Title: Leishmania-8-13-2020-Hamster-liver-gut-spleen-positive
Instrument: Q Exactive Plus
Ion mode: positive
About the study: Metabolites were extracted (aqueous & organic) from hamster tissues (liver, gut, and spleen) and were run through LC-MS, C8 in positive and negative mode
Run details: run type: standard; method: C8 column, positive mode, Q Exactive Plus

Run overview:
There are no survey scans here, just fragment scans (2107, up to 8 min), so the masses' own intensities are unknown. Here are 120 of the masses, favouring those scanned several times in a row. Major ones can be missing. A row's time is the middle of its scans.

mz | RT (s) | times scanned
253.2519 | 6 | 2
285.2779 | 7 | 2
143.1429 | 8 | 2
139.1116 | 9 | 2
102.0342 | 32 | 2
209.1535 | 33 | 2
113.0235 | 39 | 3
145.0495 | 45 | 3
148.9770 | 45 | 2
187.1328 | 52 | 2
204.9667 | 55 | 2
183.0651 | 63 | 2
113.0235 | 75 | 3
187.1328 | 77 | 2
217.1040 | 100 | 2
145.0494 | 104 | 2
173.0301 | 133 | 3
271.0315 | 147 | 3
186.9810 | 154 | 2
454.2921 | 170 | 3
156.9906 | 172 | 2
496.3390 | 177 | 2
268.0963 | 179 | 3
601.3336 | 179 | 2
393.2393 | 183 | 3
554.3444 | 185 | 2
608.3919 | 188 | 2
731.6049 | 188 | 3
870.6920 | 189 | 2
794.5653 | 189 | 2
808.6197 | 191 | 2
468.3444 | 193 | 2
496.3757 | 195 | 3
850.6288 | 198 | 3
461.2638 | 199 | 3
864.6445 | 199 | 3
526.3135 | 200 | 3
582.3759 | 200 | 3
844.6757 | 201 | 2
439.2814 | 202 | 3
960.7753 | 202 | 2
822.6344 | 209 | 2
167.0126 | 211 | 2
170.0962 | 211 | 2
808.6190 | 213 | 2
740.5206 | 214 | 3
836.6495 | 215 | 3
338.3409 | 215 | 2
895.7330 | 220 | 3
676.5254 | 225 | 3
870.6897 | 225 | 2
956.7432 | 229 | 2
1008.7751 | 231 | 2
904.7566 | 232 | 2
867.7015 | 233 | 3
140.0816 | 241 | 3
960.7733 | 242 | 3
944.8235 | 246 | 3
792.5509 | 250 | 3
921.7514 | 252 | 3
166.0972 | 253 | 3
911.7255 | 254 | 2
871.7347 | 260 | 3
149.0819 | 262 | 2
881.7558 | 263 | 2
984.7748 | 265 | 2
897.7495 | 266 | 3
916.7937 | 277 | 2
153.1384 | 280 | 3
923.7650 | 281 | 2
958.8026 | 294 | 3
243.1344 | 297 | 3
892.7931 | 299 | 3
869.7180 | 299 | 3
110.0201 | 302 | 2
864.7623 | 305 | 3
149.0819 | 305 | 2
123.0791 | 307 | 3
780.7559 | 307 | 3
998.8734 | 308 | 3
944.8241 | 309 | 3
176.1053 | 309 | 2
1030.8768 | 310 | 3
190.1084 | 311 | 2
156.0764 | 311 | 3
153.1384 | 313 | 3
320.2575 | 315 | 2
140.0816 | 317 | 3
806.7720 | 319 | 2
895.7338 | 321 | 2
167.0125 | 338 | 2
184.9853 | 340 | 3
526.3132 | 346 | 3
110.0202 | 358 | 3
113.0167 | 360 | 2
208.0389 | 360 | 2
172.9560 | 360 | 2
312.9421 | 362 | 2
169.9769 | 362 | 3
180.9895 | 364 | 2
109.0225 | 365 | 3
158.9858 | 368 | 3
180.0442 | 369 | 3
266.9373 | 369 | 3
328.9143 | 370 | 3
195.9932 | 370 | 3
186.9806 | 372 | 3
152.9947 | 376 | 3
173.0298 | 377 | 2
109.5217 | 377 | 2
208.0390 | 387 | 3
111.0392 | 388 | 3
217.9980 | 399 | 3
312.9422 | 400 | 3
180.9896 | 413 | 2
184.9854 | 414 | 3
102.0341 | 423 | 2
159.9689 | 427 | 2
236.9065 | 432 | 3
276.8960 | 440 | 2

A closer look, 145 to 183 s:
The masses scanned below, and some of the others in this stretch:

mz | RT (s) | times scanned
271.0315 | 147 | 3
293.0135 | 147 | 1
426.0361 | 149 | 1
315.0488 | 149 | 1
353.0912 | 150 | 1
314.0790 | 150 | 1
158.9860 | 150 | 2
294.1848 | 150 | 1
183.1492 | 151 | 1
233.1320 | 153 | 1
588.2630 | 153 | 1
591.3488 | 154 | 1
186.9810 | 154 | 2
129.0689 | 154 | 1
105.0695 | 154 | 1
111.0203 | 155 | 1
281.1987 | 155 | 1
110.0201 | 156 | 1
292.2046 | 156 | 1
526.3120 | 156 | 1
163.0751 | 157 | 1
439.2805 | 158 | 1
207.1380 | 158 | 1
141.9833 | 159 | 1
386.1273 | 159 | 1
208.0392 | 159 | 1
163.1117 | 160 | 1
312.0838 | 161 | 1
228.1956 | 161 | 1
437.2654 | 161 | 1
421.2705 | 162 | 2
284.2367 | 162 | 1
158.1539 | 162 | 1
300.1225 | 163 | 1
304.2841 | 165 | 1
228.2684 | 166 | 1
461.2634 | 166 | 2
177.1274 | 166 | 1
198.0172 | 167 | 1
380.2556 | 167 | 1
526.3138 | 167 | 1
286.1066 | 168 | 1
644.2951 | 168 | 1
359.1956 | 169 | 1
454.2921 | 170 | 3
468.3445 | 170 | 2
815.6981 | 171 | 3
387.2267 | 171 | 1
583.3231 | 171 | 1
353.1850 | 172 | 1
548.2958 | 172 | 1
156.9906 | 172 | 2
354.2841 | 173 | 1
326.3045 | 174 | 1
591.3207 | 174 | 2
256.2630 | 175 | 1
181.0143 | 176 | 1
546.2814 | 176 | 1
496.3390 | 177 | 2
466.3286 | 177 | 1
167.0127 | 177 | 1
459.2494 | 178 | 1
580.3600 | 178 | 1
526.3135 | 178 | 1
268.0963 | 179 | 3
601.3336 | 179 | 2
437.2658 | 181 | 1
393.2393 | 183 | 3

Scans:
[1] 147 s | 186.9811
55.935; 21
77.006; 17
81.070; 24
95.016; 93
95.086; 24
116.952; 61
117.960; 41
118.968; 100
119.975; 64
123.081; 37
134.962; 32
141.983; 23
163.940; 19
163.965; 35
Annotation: Reads as inorganic or metal-containing ion. This scan alone may not settle the call. Estimated probability 0.77.

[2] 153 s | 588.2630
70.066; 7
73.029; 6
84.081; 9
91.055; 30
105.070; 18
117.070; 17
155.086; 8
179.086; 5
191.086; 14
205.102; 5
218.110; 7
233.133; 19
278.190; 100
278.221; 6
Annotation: Low-mass fragments fit 155.086 C12H11+, 117.070 C9H9+, 105.070 C8H9+, 91.055 C7H7+, 84.081 C5H10N+, 73.029 C3H5O2+, 70.066 C4H8N+. Ranked ion formulas (unconfirmed): C40H34N3O2+ 0.08. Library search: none.

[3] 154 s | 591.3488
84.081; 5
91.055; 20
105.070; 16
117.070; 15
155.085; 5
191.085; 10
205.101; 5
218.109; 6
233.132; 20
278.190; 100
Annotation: Low-mass fragments fit 155.085 C12H11+, 117.070 C9H9+, 105.070 C8H9+, 91.055 C7H7+. No confident formula. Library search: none.

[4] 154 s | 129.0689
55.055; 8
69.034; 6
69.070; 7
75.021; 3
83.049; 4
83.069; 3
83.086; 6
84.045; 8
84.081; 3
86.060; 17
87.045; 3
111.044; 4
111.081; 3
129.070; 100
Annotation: Low-mass fragments fit 55.055 C4H7+. No confident formula. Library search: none.

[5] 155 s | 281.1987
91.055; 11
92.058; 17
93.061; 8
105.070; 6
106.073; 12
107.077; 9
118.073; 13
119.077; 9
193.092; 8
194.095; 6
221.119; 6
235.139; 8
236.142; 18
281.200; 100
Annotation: Mass differences fit C2H7N to 236.142. Low-mass fragments fit 105.070 C8H9+, 91.055 C7H7+. No confident formula. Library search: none.

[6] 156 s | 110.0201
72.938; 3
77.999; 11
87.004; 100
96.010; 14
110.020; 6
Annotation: Reads as inorganic or metal-containing ion. Estimated probability 0.92.

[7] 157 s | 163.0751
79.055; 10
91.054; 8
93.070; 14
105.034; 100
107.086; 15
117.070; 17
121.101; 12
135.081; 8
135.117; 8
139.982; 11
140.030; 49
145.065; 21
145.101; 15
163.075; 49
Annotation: Likely formula C10H10O2 ([M+H]+, ion C10H11O2+). Estimated probability 0.90.
Candidates for C10H10O2 [M+H]+, with the chance of each:
34% Benzoylacetone, CC(=O)CC(=O)c1ccccc1
7% Allyl benzoate, C=CCOC(=O)c1ccccc1
4% 4-methyl-3-phenyloxetan-2-one, CC1OC(=O)C1c1ccccc1
55% other
Peak formulas, by exact mass:
m/z 163.075 C10H11O2+ precursor
m/z 145.065 C10H9O+ (H2O lost)
m/z 135.081 C9H11O+ (CO lost)
m/z 117.070 C9H9+ (CH2O2 lost)
m/z 107.086 C8H11+ (C2O2 lost)
m/z 105.034 C7H5O+ (C3H6O lost)
m/z 93.070 C7H9+ (C3H2O2 lost)
m/z 91.054 C7H7+ (C3H4O2 lost)
m/z 79.055 C6H7+ (C4H4O2 lost)

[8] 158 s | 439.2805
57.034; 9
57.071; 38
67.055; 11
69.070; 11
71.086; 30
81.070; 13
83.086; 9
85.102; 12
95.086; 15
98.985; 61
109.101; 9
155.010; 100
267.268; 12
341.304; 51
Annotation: Tentatively the lipid LPA 18:0 (C21H43O7P, [M+H]+). Estimated probability 0.58.
Peak formulas, by exact mass:
m/z 267.268 C18H35O+
m/z 155.010 C3H8O5P+
m/z 109.101 C8H13+
m/z 98.985 H4O4P+
m/z 95.086 C7H11+
m/z 85.102 C6H13+
m/z 83.086 C6H11+
m/z 81.070 C6H9+
m/z 71.086 C5H11+
m/z 69.070 C5H9+
m/z 67.055 C5H7+
m/z 57.071 C4H9+
m/z 57.034 C3H5O+

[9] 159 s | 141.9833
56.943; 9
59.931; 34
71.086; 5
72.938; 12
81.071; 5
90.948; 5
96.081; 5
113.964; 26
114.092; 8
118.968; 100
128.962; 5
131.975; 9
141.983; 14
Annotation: Reads as inorganic or metal-containing ion. Estimated probability 0.80.

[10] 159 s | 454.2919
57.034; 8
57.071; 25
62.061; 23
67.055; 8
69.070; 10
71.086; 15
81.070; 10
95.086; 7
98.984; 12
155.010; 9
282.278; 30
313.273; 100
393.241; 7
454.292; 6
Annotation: Fragments are those of a lysophosphatidylethanolamine. Mass fits LPE 16:0, C21H44NO7P, as [M+H]+.
Peak formulas, by exact mass:
m/z 454.292 C21H45NO7P+ precursor
m/z 393.241 C19H38O6P+ (C2H7NO lost)
m/z 155.010 C3H8O5P+
m/z 98.984 H4O4P+
m/z 95.086 C7H11+
m/z 81.070 C6H9+
m/z 71.086 C5H11+
m/z 69.070 C5H9+
m/z 67.055 C5H7+
m/z 62.061 C2H8NO+
m/z 57.071 C4H9+
m/z 57.034 C3H5O+

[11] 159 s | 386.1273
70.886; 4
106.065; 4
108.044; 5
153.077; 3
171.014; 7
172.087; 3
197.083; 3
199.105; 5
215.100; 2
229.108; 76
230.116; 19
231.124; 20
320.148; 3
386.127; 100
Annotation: Likely formula C18H19N5O3S ([M+H]+, ion C18H20N5O3S+). Estimated probability 0.81.
Candidates for C18H19N5O3S [M+H]+, with the chance of each:
30% Nc1ccc(S(=O)(=O)Nc2nc3ccccc3nc2N2CCOCC2)cc1
70% other
Peak formulas, by exact mass:
m/z 386.127 C18H20N5O3S+ precursor
m/z 231.124 C12H15N4O+
m/z 230.116 C12H14N4O+•
m/z 229.108 C12H13N4O+
m/z 197.083 C11H9N4+
m/z 108.044 C6H6NO+
m/z 106.065 C7H8N+

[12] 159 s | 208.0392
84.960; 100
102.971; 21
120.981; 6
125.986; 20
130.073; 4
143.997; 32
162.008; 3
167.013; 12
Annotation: Probably not a sample metabolite as such: calcium adduct ion, CaC7H10N3O2+. Estimated probability 0.80.

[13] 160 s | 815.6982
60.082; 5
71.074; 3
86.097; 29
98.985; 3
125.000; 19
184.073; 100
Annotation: Lipid: SM 42:1;O2 (C47H95N2O6P, [M+H]+).
Peak formulas, by exact mass:
m/z 184.073 C5H15NO4P+
m/z 125.000 C2H6O4P+
m/z 86.097 C5H12N+
m/z 60.082 C3H10N+

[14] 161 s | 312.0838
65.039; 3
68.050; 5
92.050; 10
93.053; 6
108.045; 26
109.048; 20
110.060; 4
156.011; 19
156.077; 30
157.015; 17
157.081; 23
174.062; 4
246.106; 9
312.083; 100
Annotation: Low-mass fragments fit 156.077 C6H10N3O2+, 110.060 C6H8NO+, 108.045 C6H6NO+, 92.050 C6H6N+, 68.050 C4H6N+, 65.039 C5H5+. No confident formula. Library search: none.

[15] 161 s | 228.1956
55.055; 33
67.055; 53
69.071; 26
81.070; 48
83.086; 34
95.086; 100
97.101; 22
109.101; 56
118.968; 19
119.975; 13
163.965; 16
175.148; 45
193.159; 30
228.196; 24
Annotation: Ion formula C13H26NO2+; adduct and structure open. Estimated probability 0.99.
Peak formulas, by exact mass:
m/z 228.196 C13H26NO2+ precursor
m/z 193.159 C13H21O+ (H2O + NH3 lost)
m/z 175.148 C13H19+ (2 H2O + NH3 lost)
m/z 109.101 C8H13+
m/z 97.101 C7H13+
m/z 95.086 C7H11+
m/z 83.086 C6H11+
m/z 81.070 C6H9+
m/z 69.071 C5H9+
m/z 67.055 C5H7+
m/z 55.055 C4H7+

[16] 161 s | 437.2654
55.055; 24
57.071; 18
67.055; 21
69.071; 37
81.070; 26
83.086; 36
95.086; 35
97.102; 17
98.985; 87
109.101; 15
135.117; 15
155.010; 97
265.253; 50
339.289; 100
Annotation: [M+H]+ of C21H41O7P. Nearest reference: LPA 18:1; the fit is partial.
Peak formulas, by exact mass:
m/z 339.289 C21H39O3+ (H3PO4 lost)
m/z 265.253 C18H33O+
m/z 155.010 C3H8O5P+
m/z 135.117 C10H15+
m/z 109.101 C8H13+
m/z 98.985 H4O4P+
m/z 97.102 C7H13+
m/z 95.086 C7H11+
m/z 83.086 C6H11+
m/z 81.070 C6H9+

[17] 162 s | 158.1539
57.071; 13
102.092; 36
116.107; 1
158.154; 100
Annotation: Likely formula C9H19NO ([M+H]+, ion C9H20NO+). Estimated probability 0.98.
Peak formulas, by exact mass:
m/z 158.154 C9H20NO+ precursor
m/z 102.092 C5H12NO+ (C4H8 lost)
m/z 57.071 C4H9+

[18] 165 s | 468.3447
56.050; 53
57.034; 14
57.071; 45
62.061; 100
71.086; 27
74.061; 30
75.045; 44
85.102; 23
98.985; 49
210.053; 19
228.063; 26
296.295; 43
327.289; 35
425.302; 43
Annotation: Ion formula C23H51NO6P+; adduct and structure open. Estimated probability 1.00.
Peak formulas, by exact mass:
m/z 425.302 C21H46O6P+ (C2H5N lost)
m/z 296.295 C19H38NO+
m/z 228.063 C6H15NO6P+
m/z 210.053 C6H13NO5P+
m/z 98.985 H4O4P+
m/z 85.102 C6H13+
m/z 75.045 C3H7O2+
m/z 74.061 C3H8NO+
m/z 71.086 C5H11+
m/z 62.061 C2H8NO+
m/z 57.071 C4H9+
m/z 57.034 C3H5O+
m/z 56.050 C3H6N+

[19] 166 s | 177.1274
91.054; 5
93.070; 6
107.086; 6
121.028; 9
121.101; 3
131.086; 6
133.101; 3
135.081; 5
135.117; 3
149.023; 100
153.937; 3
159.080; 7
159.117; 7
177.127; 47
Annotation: Ion formula C12H17O+; adduct and structure open. Much of the strong signal is not assigned to this ion.

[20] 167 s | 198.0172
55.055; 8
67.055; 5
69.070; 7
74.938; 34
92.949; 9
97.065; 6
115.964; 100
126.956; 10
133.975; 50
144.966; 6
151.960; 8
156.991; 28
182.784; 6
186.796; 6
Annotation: Reads as inorganic or metal-containing ion. Estimated probability 0.80.

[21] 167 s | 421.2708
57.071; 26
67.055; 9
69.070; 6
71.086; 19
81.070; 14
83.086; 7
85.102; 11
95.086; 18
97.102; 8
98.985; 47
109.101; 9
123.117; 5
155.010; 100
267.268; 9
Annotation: Tentative composition C21H42O6P+. Estimated probability 0.74.
Candidates for C21H41O6P [M+H]+, with the chance of each:
41% CPA(18:0/0:0), CCCCCCCCCCCCCCCCCC(=O)OCC1COP(=O)(O)O1
59% other
Peak formulas, by exact mass:
m/z 267.268 C18H35O+
m/z 155.010 C3H8O5P+
m/z 123.117 C9H15+
m/z 109.101 C8H13+
m/z 98.985 H4O4P+
m/z 97.102 C7H13+
m/z 95.086 C7H11+
m/z 85.102 C6H13+
m/z 83.086 C6H11+
m/z 81.070 C6H9+
m/z 71.086 C5H11+
m/z 69.070 C5H9+
m/z 67.055 C5H7+
m/z 57.071 C4H9+

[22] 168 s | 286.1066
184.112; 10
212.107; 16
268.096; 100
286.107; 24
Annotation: Ion formula C16H16NO4+; adduct and structure open.

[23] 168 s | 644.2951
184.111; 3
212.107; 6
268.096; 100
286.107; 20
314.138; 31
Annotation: Tentative composition C36H42N3O8+. This ion alone may not settle the call.

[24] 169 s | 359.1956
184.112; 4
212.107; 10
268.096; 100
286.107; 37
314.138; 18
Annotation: Tentative composition C20H27N2O4+. Much of the strong signal is not assigned to this ion.

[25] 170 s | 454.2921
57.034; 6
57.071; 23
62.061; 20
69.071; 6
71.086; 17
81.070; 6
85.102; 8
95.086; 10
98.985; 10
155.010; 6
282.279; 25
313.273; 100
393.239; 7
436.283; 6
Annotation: lysophosphatidylethanolamine; LPE 16:0; C21H44NO7P; [M+H]+.
Peak formulas, by exact mass:
m/z 436.283 C21H43NO6P+ (H2O lost)
m/z 282.279 C18H36NO+
m/z 155.010 C3H8O5P+
m/z 98.985 H4O4P+
m/z 95.086 C7H11+
m/z 85.102 C6H13+
m/z 81.070 C6H9+
m/z 71.086 C5H11+
m/z 69.071 C5H9+
m/z 62.061 C2H8NO+
m/z 57.071 C4H9+
m/z 57.034 C3H5O+

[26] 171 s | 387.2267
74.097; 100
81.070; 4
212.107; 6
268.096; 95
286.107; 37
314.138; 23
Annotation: Likely formula C22H30N2O4 ([M+H]+, ion C22H31N2O4+). Estimated probability 0.88.
Peak formulas, by exact mass:
m/z 286.107 C16H16NO4+
m/z 212.107 C14H14NO+
m/z 74.097 C4H12N+

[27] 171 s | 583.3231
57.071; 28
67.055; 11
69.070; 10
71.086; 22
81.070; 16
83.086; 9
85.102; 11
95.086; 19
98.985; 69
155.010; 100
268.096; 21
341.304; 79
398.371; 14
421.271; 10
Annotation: Tentatively the lipid LPI 18:0 (C27H53O12P, [M+H-H2O]+). Estimated probability 0.60.
Peak formulas, by exact mass:
m/z 421.271 C21H42O6P+
m/z 268.096 C13H16O6+•
m/z 155.010 C3H8O5P+
m/z 98.985 H4O4P+
m/z 95.086 C7H11+
m/z 85.102 C6H13+
m/z 83.086 C6H11+
m/z 81.070 C6H9+
m/z 71.086 C5H11+
m/z 69.070 C5H9+
m/z 67.055 C5H7+
m/z 57.071 C4H9+

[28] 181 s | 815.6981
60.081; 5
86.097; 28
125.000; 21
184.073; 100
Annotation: SM 42:1;O2, C47H95N2O6P, [M+H]+; sphingomyelin by its class-specific fragments.
Peak formulas, by exact mass:
m/z 184.073 C5H15NO4P+
m/z 125.000 C2H6O4P+
m/z 86.097 C5H12N+
m/z 60.081 C3H10N+

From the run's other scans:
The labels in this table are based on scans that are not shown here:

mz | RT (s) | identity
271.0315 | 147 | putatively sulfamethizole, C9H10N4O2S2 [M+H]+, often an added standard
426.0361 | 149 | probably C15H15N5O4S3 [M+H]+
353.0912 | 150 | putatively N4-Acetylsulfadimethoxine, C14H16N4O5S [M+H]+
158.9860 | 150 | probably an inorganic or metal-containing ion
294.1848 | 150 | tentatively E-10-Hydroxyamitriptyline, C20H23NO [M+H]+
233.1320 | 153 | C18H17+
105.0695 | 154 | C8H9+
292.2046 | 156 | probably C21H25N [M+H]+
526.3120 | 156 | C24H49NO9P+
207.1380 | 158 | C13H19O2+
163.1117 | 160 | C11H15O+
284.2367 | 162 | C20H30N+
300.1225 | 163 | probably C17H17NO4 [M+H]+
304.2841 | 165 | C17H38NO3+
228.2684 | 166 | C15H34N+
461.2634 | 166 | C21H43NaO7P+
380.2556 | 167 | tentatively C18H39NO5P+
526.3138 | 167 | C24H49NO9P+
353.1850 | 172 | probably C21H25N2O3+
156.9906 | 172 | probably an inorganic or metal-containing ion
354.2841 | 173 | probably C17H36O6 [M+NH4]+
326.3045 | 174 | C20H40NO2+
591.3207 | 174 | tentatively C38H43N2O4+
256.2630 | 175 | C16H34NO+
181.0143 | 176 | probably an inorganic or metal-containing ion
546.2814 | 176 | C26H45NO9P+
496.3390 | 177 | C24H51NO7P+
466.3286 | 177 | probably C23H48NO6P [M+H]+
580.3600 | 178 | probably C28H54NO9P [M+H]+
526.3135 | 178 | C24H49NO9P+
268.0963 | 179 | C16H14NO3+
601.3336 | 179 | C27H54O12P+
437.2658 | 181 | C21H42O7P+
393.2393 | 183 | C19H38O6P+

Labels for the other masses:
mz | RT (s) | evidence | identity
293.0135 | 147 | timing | probably [M+Na]+ of the molecule that gives 271.0315 (putatively sulfamethizole), often an added standard
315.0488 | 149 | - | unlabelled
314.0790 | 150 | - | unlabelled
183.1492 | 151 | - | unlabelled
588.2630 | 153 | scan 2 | unlabelled
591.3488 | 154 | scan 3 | unlabelled
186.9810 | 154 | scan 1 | probably an inorganic or metal-containing ion
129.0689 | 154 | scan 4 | unlabelled
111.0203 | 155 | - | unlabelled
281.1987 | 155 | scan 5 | unlabelled
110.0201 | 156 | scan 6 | probably an inorganic or metal-containing ion
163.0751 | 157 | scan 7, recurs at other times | probably C10H10O2 [M+H]+ (perhaps background, or a peak's tail)
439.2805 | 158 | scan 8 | tentatively LPA 18:0, C21H43O7P [M+H]+
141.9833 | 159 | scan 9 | probably an inorganic or metal-containing ion
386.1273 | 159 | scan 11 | probably C18H19N5O3S [M+H]+
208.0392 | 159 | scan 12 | probably a calcium adduct ion
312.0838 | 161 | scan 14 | unlabelled
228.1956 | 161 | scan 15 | C13H26NO2+
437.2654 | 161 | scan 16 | tentatively LPA 18:1 or an isomer, C21H41O7P [M+H]+
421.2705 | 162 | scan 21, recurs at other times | tentatively C21H42O6P+ (perhaps background, or a peak's tail)
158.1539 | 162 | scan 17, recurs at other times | probably C9H19NO [M+H]+ (perhaps background, or a peak's tail)
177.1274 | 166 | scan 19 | probably C12H17O+ (the spectrum may be mixed)
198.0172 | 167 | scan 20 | probably an inorganic or metal-containing ion
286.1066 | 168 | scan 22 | probably C16H16NO4+
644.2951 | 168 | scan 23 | tentatively C36H42N3O8+
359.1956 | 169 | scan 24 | tentatively C20H27N2O4+ (the spectrum may be mixed)
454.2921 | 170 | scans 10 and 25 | LPE 16:0, C21H44NO7P [M+H]+
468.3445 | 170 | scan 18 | C23H51NO6P+
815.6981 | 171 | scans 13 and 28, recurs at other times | SM 42:1;O2, C47H95N2O6P [M+H]+ (perhaps background, or a peak's tail)
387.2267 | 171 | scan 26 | probably C22H30N2O4 [M+H]+
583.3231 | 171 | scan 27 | tentatively LPI 18:0, C27H53O12P [M+H-H2O]+
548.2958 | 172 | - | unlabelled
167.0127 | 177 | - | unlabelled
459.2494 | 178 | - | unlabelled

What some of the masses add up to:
- At 147 s, 2 masses probably come from one molecule, putatively sulfamethizole (C9H10N4O2S2), often an added standard: 271.0315 [M+H]+ and 293.0135 [M+Na]+.